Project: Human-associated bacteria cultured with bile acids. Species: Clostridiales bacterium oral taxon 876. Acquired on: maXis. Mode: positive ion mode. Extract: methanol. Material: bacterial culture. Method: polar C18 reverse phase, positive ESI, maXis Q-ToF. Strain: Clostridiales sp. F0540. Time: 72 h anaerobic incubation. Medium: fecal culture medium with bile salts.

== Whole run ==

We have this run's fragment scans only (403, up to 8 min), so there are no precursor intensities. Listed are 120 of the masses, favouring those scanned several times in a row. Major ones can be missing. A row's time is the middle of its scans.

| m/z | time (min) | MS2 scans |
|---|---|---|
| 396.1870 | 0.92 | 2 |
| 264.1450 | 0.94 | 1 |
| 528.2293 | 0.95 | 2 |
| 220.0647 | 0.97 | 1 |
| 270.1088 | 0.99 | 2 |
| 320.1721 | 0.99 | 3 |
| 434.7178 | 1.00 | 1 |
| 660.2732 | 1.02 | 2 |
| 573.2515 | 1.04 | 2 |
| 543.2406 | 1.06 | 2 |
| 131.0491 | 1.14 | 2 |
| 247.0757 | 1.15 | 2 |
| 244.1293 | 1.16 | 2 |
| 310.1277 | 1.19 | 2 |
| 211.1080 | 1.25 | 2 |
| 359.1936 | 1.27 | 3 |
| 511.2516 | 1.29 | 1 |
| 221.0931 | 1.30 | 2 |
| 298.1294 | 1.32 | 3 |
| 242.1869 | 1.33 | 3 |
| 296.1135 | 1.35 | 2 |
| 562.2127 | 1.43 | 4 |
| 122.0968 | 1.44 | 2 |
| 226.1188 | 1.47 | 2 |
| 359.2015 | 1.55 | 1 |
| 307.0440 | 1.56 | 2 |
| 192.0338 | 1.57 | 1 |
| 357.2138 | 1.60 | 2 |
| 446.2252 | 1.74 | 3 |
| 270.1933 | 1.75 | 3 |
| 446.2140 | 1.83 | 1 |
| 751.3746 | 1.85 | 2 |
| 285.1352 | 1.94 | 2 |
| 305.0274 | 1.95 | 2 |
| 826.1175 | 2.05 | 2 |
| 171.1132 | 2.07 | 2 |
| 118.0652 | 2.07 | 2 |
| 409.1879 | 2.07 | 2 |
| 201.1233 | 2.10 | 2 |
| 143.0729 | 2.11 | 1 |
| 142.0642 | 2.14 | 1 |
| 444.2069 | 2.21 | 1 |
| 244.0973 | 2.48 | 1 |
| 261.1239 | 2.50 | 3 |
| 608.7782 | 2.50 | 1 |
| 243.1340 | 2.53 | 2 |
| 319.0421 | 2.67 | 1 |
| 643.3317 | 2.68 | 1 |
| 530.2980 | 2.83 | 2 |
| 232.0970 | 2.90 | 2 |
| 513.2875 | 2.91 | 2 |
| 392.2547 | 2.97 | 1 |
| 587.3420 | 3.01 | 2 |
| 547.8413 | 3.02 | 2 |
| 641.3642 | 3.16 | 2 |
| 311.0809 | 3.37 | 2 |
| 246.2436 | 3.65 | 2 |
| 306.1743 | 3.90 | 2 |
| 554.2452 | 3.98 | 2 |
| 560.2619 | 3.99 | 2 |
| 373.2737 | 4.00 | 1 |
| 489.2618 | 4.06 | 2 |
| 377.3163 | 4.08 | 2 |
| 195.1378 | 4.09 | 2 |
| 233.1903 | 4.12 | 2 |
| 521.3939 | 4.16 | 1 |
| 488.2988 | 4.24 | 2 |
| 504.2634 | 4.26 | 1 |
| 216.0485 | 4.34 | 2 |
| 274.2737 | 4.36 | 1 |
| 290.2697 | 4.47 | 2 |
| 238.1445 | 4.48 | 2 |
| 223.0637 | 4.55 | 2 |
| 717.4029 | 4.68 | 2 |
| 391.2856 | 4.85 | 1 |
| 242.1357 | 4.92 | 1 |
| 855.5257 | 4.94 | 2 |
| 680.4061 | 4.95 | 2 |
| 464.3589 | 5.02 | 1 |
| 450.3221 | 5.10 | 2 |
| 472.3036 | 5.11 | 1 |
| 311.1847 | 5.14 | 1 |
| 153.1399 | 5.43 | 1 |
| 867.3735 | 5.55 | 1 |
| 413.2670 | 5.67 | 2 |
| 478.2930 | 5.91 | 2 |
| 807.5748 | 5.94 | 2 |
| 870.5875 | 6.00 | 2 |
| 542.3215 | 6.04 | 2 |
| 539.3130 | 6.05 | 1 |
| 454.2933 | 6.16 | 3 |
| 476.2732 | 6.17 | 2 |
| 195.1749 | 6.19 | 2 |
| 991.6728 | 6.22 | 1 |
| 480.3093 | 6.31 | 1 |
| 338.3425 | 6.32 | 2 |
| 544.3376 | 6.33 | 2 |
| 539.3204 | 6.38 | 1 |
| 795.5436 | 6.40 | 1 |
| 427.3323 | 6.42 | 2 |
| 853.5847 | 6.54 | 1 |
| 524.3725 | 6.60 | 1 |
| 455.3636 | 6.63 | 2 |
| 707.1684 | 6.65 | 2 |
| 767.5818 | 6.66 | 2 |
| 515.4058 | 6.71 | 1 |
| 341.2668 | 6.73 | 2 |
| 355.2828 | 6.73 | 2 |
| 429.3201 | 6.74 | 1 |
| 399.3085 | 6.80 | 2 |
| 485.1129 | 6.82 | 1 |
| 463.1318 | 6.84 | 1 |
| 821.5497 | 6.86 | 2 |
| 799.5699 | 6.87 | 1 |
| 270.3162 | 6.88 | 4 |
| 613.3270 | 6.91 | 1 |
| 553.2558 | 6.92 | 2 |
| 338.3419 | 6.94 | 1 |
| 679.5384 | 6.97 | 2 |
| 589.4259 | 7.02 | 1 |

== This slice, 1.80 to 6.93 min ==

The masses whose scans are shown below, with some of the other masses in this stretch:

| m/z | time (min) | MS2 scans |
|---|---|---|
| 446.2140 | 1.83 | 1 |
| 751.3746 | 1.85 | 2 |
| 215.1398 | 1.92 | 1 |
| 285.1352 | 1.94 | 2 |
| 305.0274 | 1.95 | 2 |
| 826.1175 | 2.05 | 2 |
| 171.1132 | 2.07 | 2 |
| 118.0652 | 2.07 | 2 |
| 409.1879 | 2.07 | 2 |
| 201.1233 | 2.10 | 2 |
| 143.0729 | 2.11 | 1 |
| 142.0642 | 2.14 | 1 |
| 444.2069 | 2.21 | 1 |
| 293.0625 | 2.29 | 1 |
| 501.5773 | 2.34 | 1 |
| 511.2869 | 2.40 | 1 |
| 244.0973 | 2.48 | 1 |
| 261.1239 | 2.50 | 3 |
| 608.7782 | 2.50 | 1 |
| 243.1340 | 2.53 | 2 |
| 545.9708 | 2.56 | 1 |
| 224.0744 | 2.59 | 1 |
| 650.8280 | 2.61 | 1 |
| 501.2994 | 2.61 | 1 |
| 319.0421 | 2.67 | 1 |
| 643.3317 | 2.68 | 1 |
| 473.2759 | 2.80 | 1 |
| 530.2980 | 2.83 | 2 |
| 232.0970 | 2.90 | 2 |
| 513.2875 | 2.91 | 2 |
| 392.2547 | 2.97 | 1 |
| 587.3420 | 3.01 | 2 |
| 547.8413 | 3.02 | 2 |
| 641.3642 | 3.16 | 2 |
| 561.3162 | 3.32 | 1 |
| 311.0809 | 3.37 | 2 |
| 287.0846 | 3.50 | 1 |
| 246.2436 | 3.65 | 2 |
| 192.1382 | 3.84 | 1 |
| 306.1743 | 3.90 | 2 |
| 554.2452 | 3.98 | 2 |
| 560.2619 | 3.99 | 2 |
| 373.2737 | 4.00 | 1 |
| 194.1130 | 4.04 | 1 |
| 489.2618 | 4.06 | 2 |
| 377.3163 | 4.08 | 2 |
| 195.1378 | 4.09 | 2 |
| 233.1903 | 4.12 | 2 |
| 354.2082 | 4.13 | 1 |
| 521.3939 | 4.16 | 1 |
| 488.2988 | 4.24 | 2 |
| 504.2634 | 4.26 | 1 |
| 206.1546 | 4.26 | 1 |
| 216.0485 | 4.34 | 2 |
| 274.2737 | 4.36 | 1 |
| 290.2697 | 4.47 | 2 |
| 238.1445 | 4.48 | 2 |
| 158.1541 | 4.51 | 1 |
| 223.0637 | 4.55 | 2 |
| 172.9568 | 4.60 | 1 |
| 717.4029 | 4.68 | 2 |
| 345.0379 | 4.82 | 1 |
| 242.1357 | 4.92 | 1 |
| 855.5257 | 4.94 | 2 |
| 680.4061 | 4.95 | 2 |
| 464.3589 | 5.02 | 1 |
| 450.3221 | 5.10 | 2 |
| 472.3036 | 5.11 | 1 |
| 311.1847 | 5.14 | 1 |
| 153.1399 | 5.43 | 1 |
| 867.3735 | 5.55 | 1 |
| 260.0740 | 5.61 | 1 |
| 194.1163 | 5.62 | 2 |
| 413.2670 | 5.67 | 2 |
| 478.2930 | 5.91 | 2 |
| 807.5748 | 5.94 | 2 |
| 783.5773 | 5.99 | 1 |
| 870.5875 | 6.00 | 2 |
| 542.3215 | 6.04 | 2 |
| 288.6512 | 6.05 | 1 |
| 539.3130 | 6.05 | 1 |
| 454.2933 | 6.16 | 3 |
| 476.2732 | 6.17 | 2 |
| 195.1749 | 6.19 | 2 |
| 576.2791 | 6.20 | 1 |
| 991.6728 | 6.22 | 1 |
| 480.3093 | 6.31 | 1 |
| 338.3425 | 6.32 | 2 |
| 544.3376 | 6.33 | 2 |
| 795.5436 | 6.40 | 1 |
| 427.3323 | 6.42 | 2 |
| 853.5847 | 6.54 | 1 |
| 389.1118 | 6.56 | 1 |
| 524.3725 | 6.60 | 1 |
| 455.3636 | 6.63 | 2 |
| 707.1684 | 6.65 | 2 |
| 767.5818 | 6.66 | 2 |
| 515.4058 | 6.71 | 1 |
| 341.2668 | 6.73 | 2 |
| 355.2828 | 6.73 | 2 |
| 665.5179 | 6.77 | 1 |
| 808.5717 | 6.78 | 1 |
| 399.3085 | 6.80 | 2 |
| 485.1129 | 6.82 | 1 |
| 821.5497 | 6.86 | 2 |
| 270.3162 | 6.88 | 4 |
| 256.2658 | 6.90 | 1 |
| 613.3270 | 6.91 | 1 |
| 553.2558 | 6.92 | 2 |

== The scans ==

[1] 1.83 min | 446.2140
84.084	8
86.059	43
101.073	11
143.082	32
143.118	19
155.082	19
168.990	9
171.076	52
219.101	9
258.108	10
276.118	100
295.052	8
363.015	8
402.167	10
Fragments with one fitting formula: 155.082 C7H11N2O2+, 143.118 C7H15N2O+, 143.082 C6H11N2O2+.

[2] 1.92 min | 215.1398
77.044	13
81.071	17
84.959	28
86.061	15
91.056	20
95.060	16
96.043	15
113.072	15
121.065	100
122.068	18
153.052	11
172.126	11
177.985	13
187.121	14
Composition C10H19N2O3+; not identified further. A better scan would help confirm this.

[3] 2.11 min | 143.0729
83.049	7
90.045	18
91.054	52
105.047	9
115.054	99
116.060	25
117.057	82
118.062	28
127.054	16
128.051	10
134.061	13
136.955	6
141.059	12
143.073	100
Fragments with one fitting formula: 127.054 C10H7+, 115.054 C9H7+.

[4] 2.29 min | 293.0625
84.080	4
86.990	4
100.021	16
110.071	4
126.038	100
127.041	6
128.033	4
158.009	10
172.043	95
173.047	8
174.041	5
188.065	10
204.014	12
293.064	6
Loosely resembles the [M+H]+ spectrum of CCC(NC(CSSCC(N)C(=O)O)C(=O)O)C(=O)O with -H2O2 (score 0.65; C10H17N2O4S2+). Tentative formulas, best first: C10H17N2O4S2+, score 0.80. If right, neutral C10H16N2O4S2, [M+H]+.

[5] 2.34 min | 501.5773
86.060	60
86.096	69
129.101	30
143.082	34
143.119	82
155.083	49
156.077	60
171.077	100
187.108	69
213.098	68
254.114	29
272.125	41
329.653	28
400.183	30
Fragments with one fitting formula: 156.077 C6H10N3O2+, 143.119 C7H15N2O+, 143.082 C6H11N2O2+, 86.096 C5H12N+, 86.060 C4H8NO+.

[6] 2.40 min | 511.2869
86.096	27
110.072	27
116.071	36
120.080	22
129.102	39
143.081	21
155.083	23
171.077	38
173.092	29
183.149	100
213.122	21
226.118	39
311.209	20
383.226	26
Likely formula C23H38N6O7 ([M+H]+, ion C23H39N6O7+). Estimated probability 0.85. Class: Polypeptides. A better scan would help confirm this.

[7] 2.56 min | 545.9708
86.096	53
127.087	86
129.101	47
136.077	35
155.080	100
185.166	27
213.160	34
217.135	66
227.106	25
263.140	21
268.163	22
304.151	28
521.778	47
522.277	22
Fragments with one fitting formula: 127.087 C6H11N2O+, 86.096 C5H12N+.

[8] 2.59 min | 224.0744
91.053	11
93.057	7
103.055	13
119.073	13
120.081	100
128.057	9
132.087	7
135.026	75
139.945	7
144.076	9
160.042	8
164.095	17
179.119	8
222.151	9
Best ion formula, uncertain: C11H14NO2S+. Estimated probability 0.75. Class: Carboxylic acids and derivatives.

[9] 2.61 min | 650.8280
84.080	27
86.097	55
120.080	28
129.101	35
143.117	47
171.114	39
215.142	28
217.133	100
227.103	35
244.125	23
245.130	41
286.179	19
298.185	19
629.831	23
Fragments with one fitting formula: 120.080 C8H10N+, 86.097 C5H12N+, 84.080 C5H10N+.

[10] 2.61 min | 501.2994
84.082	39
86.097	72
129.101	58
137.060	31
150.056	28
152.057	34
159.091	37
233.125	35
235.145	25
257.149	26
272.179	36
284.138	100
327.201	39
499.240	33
Fragments with one fitting formula: 137.060 C8H9O2+, 86.097 C5H12N+.

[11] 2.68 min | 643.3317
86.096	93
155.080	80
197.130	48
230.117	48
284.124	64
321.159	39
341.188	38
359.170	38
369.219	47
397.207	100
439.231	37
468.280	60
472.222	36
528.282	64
Fragments with one fitting formula: 86.096 C5H12N+.

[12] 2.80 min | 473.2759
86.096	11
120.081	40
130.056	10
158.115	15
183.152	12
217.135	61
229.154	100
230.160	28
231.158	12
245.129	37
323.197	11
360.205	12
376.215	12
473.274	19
Best ion formula, uncertain: C25H37N4O5+.

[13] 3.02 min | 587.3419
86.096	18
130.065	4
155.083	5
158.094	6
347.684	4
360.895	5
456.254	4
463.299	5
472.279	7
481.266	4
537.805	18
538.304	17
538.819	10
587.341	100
Fragments with one fitting formula: 130.065 C9H8N+, 86.096 C5H12N+.

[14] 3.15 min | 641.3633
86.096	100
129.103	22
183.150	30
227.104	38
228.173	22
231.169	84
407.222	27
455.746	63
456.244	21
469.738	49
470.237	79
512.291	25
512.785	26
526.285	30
Fragments with one fitting formula: 86.096 C5H12N+.

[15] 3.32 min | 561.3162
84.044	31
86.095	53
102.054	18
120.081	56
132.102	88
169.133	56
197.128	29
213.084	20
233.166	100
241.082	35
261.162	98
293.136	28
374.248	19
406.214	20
Fragments with one fitting formula: 120.081 C8H10N+, 84.044 C4H6NO+.

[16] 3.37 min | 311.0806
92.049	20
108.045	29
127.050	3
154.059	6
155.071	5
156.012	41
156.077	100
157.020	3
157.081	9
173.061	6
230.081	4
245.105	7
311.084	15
Likely Sulfadimethoxine, COc1cc(NS(=O)(=O)c2ccc(N)cc2)nc(OC)n1 (C12H14N4O4S, [M+H]+). Estimated probability 0.78. Class: Benzene and substituted derivatives.
Candidates for C12H14N4O4S [M+H]+, with the chance of each: Sulfadimethoxine, COc1cc(NS(=O)(=O)c2ccc(N)cc2)nc(OC)n1 (0.78); sulphamoprine, COc1cc(OC)nc(NS(=O)(=O)c2ccc(N)cc2)n1 (0.09); Sulfadoxine, COc1ncnc(NS(=O)(=O)c2ccc(N)cc2)c1OC (0.05); not listed (0.08)

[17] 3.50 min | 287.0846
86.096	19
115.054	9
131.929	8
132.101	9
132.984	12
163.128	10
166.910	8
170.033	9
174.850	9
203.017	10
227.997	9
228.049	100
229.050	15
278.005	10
Tentative formulas, best first: C15H15N2O2S+, score 0.10. Fragments with one fitting formula: 115.054 C9H7+, 86.096 C5H12N+.

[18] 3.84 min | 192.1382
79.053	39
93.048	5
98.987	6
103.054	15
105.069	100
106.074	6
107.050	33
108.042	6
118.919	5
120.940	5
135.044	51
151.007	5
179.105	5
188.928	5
Best ion formula, uncertain: C12H18NO+. This spectrum alone may not be enough to confirm it.

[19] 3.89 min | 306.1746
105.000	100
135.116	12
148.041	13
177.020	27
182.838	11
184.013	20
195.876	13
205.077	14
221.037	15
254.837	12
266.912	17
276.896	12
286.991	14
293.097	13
Best ion formula, uncertain: C14H28NO4S+. A better scan would help confirm this. Some main peaks are unassigned, so the spectrum may be mixed.

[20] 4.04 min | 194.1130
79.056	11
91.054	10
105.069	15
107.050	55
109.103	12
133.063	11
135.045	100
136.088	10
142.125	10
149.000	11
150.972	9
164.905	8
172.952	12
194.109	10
No annotation.

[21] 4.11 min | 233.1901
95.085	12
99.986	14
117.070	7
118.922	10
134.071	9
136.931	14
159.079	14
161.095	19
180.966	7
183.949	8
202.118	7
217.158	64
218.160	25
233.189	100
Best ion formula, uncertain: C16H25O+.

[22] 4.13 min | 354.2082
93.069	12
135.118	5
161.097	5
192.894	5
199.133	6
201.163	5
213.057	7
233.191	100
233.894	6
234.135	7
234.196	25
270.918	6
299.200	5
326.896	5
Best ion formula, uncertain: C22H28NO3+. A better scan would help confirm this. Estimated probability 0.74.

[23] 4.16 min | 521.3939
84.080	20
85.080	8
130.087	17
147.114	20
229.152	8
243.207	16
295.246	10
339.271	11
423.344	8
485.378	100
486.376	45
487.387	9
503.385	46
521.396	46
Likely formula C30H52N2O5 ([M+H]+, ion C30H53N2O5+).

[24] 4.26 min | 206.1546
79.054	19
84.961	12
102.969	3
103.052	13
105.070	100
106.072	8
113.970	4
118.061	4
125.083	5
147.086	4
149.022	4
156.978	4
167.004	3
Best ion formula, uncertain: C13H20NO+. This spectrum alone may not be enough to confirm it. Estimated probability 0.70.

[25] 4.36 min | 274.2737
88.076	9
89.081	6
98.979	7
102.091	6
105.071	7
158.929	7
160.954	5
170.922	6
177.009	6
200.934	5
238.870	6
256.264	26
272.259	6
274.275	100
Composition C16H36NO2+; not identified further.

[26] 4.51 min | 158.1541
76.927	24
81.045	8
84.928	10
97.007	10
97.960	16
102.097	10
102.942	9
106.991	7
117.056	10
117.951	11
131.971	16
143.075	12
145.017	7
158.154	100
Best ion formula, uncertain: C9H20NO+. A better scan would help confirm this. Some main peaks are unassigned, so the spectrum may be mixed.

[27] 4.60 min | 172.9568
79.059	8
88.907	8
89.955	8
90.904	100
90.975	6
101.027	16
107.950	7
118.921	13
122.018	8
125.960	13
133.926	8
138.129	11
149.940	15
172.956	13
Reads as inorganic or metal-containing ion. Estimated probability 0.65.

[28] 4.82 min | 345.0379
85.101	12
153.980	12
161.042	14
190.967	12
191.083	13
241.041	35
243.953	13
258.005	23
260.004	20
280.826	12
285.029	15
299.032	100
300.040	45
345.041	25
Best ion formula, uncertain: C16H13N2O3S2+. A better scan would help confirm this.

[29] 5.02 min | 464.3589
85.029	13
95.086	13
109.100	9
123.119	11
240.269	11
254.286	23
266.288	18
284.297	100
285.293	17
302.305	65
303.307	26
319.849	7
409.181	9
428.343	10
Best ion formula, uncertain: C24H50NO7+.

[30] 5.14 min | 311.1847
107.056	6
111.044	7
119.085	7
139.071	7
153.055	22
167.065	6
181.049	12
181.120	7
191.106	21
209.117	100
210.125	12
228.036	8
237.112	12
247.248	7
Best ion formula, uncertain: C17H27O5+. A better scan would help confirm this. Estimated probability 0.77.

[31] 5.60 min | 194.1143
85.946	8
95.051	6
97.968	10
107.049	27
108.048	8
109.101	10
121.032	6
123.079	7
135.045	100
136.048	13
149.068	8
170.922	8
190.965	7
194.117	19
Fragments with one fitting formula: 109.101 C8H13+.

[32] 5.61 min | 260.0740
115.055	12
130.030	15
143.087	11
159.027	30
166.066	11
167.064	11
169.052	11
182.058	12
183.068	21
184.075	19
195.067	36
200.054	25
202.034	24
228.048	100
Best ion formula, uncertain: C14H14NO2S+. A better scan would help confirm this. Estimated probability 0.70.
Candidates for C14H13NO2S [M+H]+, with the chance of each: 3,7-dimethoxy-10H-phenothiazine, COc1ccc2c(c1)Sc1cc(OC)ccc1N2 (0.09); methyl 2-benzyl-4-sulfanylidene-1H-pyridine-3-carboxylate, COC(=O)c1c(Cc2ccccc2)[nH]ccc1=S (0.03); not listed (0.88)

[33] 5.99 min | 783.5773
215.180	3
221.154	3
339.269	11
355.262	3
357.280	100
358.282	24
Tentatively CC(CCC(=O)O)C1CCC2C3C(O)CC4CC(OC(=O)CCC(C)C5CCC6C7C(O)CC8CC(O)CCC8(C)C7CC(O)C56C)CCC4(C)C3CCC12C or a related isomer (C48H78O8, [M+H]+). Estimated probability 0.51.
Candidates for C48H78O8 [M+H]+, with the chance of each: CC(CCC(=O)O)C1CCC2C3C(O)CC4CC(OC(=O)CCC(C)C5CCC6C7C(O)CC8CC(O)CCC8(C)C7CC(O)C56C)CCC4(C)C3CCC12C (0.38); CC(CCC(=O)OC1CCC2(C)C(C1)CC(O)C1C2CC(O)C2(C)C(C(C)CCC(=O)O)CCC12)C1CCC2C3CCC4CC(O)CCC4(C)C3CC(O)C12C (0.10); CC(CCC(=O)OC1CCC2(C)C(C1)CC(O)C1C2CC(O)C2(C)C(C(C)CCC(=O)O)CCC12)C1CCC2C3C(O)CC4CC(O)CCC4(C)C3CCC12C (0.07); not listed (0.45)

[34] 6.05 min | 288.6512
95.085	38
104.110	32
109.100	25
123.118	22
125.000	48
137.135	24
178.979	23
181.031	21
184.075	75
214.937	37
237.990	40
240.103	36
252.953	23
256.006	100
Not annotated.

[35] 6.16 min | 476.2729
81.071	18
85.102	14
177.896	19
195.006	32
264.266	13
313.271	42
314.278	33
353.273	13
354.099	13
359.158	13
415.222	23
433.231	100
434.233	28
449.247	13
Composition C21H44NNaO7P+; not identified further. A better scan would help confirm this.

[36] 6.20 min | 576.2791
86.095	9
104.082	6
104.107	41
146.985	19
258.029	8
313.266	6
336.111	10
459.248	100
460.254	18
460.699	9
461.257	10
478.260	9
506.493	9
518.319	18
Fragments with one fitting formula: 104.107 C5H14NO+, 104.082 C3H10N3O+.

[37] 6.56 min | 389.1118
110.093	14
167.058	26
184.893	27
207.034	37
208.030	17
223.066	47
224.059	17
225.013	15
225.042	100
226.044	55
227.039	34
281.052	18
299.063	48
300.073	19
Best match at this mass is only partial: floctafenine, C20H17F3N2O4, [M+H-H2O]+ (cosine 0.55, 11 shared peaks).

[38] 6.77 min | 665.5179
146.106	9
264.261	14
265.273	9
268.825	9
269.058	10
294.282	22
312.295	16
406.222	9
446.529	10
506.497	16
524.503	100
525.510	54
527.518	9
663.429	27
Unassigned.

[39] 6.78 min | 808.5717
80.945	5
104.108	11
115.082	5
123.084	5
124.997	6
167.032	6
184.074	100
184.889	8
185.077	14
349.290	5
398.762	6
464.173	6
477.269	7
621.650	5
Tentatively CCCCCCCCCCCCCCCC(=O)OCC(COP(=O)([O-])OCC[N+](C)(C)C)OC(=O)CCCCCCCC1OOC(CCCCCCCC)O1 or a related isomer (C42H82NO11P, [M+H]+). Estimated probability 0.68. Class: Glycerophospholipids.

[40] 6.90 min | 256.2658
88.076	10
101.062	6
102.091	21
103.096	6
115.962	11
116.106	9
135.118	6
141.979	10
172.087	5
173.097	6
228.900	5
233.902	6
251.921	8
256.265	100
Fragments with one fitting formula: 88.076 C4H10NO+.

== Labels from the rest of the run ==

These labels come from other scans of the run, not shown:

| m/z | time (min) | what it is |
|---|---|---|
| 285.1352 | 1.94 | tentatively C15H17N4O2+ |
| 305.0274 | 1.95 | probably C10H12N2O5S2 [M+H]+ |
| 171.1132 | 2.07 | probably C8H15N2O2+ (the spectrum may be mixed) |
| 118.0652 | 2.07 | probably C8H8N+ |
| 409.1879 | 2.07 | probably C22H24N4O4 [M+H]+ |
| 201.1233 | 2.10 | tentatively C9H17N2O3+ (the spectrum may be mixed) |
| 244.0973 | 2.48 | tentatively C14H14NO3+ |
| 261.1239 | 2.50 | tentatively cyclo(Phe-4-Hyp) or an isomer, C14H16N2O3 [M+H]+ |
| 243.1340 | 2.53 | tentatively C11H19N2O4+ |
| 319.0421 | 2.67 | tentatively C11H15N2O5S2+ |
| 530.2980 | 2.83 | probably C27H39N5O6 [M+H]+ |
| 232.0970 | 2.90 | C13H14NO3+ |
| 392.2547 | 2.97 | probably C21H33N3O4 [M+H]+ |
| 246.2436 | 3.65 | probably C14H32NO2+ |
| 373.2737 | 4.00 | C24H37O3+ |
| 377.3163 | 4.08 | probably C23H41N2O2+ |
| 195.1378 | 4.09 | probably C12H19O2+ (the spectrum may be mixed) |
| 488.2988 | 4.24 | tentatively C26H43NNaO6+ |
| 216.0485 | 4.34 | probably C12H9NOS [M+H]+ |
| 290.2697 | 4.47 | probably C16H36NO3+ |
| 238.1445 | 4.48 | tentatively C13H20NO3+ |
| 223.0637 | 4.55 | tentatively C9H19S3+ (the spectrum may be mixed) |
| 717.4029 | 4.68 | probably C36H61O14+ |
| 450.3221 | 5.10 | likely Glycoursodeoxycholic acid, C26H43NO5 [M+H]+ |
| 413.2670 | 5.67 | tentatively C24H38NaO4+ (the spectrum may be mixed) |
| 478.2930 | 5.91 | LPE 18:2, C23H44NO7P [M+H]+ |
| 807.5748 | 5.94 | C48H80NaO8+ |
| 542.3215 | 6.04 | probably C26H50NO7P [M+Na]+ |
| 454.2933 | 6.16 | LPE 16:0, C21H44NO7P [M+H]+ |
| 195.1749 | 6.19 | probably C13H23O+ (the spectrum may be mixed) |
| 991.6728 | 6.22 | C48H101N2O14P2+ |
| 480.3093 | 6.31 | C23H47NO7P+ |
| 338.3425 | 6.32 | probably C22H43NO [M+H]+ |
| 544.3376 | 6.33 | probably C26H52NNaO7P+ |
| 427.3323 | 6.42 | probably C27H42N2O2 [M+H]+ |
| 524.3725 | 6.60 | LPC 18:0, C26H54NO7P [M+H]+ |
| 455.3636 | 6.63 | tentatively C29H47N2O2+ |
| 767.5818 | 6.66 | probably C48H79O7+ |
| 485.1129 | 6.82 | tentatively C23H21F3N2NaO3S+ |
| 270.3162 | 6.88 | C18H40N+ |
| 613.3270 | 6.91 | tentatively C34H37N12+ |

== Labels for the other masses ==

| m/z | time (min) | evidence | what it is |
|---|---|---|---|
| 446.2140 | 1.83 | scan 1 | not assigned |
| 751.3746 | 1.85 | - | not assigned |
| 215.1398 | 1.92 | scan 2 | probably C10H19N2O3+ |
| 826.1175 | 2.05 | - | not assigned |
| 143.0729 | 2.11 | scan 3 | not assigned |
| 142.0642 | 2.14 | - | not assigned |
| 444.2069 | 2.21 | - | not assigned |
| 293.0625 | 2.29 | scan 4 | not assigned |
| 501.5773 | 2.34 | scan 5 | not assigned |
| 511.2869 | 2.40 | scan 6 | probably C23H38N6O7 [M+H]+ |
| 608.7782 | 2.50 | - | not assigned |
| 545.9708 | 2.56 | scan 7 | not assigned |
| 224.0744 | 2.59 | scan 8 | tentatively C11H14NO2S+ |
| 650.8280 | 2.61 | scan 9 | not assigned |
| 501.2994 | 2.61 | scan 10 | not assigned |
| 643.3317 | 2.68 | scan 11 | not assigned |
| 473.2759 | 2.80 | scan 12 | tentatively C25H37N4O5+ |
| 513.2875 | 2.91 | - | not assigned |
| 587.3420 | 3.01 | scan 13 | not assigned |
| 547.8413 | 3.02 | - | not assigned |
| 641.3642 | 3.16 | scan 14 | not assigned |
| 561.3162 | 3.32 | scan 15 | not assigned |
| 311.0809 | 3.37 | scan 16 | likely Sulfadimethoxine, C12H14N4O4S [M+H]+, often an added standard |
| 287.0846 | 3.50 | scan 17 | not assigned |
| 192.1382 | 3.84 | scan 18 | tentatively C12H18NO+ |
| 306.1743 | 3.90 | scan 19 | tentatively C14H28NO4S+ (the spectrum may be mixed) |
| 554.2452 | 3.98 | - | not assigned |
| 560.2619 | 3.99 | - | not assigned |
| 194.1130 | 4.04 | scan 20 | not assigned |
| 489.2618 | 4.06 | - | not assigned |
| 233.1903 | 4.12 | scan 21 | tentatively C16H25O+ |
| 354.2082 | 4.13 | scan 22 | tentatively C22H28NO3+ |
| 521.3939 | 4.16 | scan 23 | probably C30H52N2O5 [M+H]+ |
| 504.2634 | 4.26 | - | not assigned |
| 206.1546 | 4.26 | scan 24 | tentatively C13H20NO+ |
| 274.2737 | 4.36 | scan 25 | probably C16H36NO2+ |
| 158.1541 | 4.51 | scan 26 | tentatively C9H20NO+ (the spectrum may be mixed) |
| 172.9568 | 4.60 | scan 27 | probably an inorganic or metal-containing ion |
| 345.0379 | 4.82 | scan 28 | tentatively C16H13N2O3S2+ |
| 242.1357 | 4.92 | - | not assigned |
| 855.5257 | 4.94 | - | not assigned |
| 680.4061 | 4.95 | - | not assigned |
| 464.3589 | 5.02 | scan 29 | tentatively C24H50NO7+ |
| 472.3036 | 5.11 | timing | probably [M+Na]+ of the molecule that gives 450.3221 (likely Glycoursodeoxycholic acid) |
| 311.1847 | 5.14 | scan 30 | tentatively C17H27O5+ |
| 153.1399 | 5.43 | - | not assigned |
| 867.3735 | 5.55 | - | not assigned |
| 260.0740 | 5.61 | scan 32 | tentatively C14H14NO2S+ |
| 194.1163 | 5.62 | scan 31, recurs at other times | not assigned (perhaps background, or a peak's tail) |
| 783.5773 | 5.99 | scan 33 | tentatively CC(CCC(=O)O)C1CCC2C3C(O)CC4CC(OC(=O)CCC(C)C5CCC6C7C(O)CC8CC(O)CCC8(C)C7CC(O)C56C)CCC4(C)C3CCC12C or an isomer, C48H78O8 [M+H]+ |
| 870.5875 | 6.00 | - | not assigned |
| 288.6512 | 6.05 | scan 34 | not assigned |
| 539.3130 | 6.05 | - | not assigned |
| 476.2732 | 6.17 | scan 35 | probably C21H44NNaO7P+ |
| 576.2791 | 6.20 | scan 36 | not assigned |
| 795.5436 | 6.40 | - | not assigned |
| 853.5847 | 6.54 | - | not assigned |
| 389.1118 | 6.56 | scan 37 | not assigned |
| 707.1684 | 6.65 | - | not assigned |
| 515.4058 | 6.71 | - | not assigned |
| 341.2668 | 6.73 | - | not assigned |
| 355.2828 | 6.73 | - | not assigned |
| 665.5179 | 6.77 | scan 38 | not assigned |
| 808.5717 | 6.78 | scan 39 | tentatively CCCCCCCCCCCCCCCC(=O)OCC(COP(=O)([O-])OCC[N+](C)(C)C)OC(=O)CCCCCCCC1OOC(CCCCCCCC)O1 or an isomer, C42H82NO11P [M+H]+ |
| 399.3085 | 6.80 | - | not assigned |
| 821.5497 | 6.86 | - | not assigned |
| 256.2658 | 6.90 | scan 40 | not assigned |
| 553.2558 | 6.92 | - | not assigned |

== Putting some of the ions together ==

- At 5.10 min, 2 masses probably come from one molecule, likely Glycoursodeoxycholic acid (C26H43NO5): 450.3221 [M+H]+ and 472.3036 [M+Na]+.